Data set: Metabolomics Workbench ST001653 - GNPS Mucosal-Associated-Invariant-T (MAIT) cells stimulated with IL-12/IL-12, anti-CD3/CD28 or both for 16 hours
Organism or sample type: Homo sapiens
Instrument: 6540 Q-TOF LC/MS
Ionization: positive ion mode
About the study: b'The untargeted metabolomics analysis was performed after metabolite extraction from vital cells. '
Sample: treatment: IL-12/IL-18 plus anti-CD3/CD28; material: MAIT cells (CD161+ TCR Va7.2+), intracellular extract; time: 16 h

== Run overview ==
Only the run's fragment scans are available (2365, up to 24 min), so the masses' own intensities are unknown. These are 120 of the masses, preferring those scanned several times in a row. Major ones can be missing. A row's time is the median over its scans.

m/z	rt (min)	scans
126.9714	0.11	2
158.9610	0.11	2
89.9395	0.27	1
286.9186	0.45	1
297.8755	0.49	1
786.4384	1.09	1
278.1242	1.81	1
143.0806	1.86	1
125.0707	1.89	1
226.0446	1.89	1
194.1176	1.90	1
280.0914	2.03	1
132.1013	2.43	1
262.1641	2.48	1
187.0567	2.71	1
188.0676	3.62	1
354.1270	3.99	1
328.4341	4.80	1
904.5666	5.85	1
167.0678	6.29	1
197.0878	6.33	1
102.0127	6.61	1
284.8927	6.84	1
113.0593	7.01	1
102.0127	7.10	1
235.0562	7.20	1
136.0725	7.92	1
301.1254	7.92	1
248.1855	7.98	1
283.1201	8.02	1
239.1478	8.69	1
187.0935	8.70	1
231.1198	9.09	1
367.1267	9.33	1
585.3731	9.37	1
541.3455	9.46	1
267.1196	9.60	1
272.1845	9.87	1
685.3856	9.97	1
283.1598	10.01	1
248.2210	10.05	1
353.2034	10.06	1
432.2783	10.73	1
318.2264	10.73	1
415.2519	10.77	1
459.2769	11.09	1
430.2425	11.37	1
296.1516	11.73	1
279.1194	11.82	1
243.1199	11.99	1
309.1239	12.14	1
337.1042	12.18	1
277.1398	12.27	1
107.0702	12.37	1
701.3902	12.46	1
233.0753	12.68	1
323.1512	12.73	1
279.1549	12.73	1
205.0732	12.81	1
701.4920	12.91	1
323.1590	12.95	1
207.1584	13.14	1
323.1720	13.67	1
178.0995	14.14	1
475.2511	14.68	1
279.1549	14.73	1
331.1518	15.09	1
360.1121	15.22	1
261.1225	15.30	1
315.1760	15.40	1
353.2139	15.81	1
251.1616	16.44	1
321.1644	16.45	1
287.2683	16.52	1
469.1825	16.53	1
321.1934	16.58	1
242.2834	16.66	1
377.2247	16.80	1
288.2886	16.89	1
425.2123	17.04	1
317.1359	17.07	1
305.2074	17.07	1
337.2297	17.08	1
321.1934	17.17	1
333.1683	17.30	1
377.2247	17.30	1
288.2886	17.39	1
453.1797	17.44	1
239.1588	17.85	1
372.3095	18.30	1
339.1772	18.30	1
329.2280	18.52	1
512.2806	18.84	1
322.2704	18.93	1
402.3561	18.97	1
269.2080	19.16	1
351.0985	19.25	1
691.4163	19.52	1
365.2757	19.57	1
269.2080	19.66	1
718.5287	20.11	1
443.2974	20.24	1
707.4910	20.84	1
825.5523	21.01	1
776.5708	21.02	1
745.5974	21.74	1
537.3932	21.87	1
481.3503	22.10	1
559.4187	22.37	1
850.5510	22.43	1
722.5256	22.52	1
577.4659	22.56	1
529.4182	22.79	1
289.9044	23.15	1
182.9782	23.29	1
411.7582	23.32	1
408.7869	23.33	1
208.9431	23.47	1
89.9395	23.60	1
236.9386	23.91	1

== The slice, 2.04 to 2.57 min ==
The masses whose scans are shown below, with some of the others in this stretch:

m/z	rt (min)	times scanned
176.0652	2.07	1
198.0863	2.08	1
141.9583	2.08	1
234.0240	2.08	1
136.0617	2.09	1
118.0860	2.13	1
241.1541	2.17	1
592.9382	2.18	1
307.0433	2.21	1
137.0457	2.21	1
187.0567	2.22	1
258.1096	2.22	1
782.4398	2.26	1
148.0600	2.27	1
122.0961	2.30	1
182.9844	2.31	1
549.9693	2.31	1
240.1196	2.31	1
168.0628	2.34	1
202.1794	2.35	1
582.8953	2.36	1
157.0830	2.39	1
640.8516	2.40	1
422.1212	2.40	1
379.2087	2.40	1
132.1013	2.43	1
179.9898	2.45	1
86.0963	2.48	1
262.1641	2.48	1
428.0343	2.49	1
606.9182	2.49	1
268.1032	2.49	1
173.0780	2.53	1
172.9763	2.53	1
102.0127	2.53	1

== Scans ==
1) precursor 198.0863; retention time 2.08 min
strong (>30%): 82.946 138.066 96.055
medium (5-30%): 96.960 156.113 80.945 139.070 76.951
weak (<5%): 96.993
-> Ion formula C8H12N3O3+; adduct and structure open. A better scan would help confirm this. Much of the strong signal is not assigned to this ion.

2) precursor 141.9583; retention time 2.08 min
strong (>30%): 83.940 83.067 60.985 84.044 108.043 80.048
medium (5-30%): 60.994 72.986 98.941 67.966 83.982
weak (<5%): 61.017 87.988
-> Likely inorganic or metal-containing ion. A better scan would help confirm this. (p = 0.70)

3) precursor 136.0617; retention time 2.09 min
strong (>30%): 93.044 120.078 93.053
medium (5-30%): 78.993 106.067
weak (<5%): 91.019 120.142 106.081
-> Best ion formula, uncertain: C5H6N5+. Much of the strong signal is not assigned to this ion.

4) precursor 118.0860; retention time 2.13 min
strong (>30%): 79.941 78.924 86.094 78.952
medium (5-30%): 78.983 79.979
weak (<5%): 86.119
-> Best ion formula, uncertain: C5H12NO2+. Much of the strong signal is not assigned to this ion.

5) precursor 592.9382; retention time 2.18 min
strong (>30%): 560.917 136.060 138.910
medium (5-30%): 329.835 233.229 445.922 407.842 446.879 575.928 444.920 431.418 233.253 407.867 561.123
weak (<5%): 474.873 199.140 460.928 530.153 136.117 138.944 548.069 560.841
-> Likely inorganic or metal-containing ion. (p = 0.65)

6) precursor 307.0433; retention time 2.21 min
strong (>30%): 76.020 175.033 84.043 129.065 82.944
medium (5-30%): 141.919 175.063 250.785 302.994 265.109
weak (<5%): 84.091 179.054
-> No confident match or formula.

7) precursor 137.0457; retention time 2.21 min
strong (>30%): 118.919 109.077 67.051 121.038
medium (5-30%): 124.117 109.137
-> Best ion formula, uncertain: C5H5N4O+. Much of the strong signal is not assigned to this ion.

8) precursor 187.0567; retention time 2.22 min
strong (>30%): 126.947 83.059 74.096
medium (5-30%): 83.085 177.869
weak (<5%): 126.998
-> No annotation.

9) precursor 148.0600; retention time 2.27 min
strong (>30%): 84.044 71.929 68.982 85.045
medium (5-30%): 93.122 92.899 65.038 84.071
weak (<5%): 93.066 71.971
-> [M+H]+ of C5H9NO4; best candidate, uncertain: glutamic acid, NC(CCC(=O)O)C(=O)O. Much of the strong signal is not assigned to this ion.

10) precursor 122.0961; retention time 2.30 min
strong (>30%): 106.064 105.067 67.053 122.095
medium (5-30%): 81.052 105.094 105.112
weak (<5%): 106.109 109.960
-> C8H12N+; most likely C8H11N as [M+H]+. No structure assigned.

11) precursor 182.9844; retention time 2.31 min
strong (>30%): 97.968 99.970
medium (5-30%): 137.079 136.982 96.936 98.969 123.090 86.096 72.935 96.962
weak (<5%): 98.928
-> Likely inorganic or metal-containing ion. (p = 0.80)

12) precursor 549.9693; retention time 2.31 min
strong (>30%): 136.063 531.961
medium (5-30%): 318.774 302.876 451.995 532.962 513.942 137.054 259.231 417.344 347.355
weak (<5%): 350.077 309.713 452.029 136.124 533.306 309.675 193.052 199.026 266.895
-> Precursor loses H2O to 531.961, H3PO4 to 451.995.

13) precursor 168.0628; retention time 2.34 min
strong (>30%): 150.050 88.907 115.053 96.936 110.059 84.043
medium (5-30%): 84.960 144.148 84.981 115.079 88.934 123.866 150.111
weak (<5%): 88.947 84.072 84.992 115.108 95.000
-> Ion formula C6H11NNaO3+; adduct and structure open. This ion alone may not settle the call. Much of the strong signal is not assigned to this ion.

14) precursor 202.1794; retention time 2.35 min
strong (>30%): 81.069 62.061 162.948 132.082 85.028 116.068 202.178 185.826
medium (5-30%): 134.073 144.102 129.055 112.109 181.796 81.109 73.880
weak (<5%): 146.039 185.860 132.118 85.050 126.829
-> C11H24NO2+; most likely C11H23NO2 as [M+H]+. No structure assigned.

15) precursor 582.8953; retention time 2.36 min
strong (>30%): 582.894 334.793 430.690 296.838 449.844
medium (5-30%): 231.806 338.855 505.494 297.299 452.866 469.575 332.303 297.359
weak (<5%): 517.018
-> Likely inorganic or metal-containing ion. (p = 0.65)

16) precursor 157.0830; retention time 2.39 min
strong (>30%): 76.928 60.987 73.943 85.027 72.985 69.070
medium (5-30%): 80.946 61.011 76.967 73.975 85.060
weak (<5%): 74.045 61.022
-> Likely inorganic or metal-containing ion. A better scan would help confirm this. (p = 0.69)

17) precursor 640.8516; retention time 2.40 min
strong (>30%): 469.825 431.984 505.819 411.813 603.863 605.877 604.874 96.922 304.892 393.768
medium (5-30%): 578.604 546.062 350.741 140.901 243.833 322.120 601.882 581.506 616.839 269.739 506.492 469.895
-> Likely inorganic or metal-containing ion. (p = 0.65)

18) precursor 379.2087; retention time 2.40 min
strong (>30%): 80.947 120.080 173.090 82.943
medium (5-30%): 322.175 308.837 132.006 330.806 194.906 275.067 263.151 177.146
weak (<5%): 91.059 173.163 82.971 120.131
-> Best ion formula, uncertain: C17H27N6O4+. A better scan would help confirm this. Much of the strong signal is not assigned to this ion.

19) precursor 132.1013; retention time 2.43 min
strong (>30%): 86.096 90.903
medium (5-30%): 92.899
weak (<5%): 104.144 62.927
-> Tentatively Leucine, CC(C)CC(N)C(=O)O or a related isomer (C6H13NO2, [M+H]+). (p = 0.55).
Peaks: 86.096 C5H12N+ (loss of CH2O2)

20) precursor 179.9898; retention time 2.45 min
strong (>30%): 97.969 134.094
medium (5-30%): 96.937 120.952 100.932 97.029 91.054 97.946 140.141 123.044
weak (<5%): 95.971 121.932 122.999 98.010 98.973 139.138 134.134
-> Likely inorganic or metal-containing ion. A better scan would help confirm this. (p = 0.78)

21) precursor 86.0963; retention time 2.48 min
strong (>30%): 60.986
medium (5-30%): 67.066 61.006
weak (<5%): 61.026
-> Best ion formula, uncertain: C5H12N+. Much of the strong signal is not assigned to this ion.

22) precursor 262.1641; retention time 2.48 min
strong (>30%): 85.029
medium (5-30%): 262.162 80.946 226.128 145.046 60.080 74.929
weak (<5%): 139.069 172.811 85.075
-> Fragments are those of a acylcarnitine. Mass fits CAR 5:0;O, C12H23NO5, as [M+H]+.
Peaks: 60.080 C3H10N+ | 85.029 C4H5O2+ | 262.162 C12H24NO5+ precursor

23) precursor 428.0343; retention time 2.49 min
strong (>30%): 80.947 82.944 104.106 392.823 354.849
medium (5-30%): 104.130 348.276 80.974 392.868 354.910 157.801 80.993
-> Likely inorganic or metal-containing ion. (p = 0.65)

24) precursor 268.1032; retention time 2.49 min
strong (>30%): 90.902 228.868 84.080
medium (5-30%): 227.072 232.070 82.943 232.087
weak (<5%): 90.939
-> Best ion formula, uncertain: C10H14N5O4+. A better scan would help confirm this. Much of the strong signal is not assigned to this ion.

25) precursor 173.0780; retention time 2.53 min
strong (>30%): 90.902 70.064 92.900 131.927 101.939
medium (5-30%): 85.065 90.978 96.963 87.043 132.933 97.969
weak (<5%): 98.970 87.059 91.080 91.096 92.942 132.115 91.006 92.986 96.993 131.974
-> Likely inorganic or metal-containing ion. (p = 0.80)

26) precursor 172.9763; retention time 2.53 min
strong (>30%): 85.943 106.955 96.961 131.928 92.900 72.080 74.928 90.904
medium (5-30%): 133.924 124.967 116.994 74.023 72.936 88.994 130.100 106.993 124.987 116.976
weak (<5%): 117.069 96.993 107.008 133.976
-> Likely inorganic or metal-containing ion. (p = 0.65)

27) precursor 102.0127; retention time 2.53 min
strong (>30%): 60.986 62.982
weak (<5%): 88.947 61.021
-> Likely inorganic or metal-containing ion. A better scan would help confirm this. (p = 0.66)

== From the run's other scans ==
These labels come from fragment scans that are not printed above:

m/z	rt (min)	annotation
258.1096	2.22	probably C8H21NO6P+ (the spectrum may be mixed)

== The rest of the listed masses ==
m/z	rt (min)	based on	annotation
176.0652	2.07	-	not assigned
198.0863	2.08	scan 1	probably C8H12N3O3+ (the spectrum may be mixed)
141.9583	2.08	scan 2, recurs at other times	probably an inorganic or metal-containing ion (perhaps background, or a peak's tail)
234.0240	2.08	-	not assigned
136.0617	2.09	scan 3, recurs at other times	tentatively C5H6N5+ (the spectrum may be mixed) (perhaps background, or a peak's tail)
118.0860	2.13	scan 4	tentatively C5H12NO2+ (the spectrum may be mixed)
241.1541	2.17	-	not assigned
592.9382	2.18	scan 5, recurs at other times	probably an inorganic or metal-containing ion (perhaps background, or a peak's tail)
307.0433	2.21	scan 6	not assigned
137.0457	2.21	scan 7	tentatively C5H5N4O+ (the spectrum may be mixed)
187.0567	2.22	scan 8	not assigned
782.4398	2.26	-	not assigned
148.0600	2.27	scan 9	tentatively glutamic acid, C5H9NO4 [M+H]+ (the spectrum may be mixed)
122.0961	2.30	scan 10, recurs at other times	probably C8H11N [M+H]+ (perhaps background, or a peak's tail)
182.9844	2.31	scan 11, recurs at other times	probably an inorganic or metal-containing ion (perhaps background, or a peak's tail)
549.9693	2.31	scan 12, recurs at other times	not assigned (perhaps background, or a peak's tail)
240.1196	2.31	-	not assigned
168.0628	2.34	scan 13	probably C6H11NNaO3+ (the spectrum may be mixed)
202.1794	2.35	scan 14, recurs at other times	probably C11H23NO2 [M+H]+ (perhaps background, or a peak's tail)
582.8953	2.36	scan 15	probably an inorganic or metal-containing ion
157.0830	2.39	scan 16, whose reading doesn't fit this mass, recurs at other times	not assigned (perhaps background, or a peak's tail)
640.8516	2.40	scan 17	probably an inorganic or metal-containing ion
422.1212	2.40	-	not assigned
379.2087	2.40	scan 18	tentatively C17H27N6O4+ (the spectrum may be mixed)
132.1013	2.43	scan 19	tentatively Leucine or an isomer, C6H13NO2 [M+H]+
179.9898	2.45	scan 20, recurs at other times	probably an inorganic or metal-containing ion (perhaps background, or a peak's tail)
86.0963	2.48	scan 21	tentatively C5H12N+ (the spectrum may be mixed)
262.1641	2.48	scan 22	CAR 5:0;O, C12H23NO5 [M+H]+
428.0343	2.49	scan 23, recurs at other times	probably an inorganic or metal-containing ion (perhaps background, or a peak's tail)
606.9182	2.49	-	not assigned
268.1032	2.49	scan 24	tentatively C10H14N5O4+ (the spectrum may be mixed)
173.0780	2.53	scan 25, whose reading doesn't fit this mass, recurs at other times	not assigned (perhaps background, or a peak's tail)
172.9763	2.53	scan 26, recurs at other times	probably an inorganic or metal-containing ion (perhaps background, or a peak's tail)
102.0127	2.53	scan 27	probably an inorganic or metal-containing ion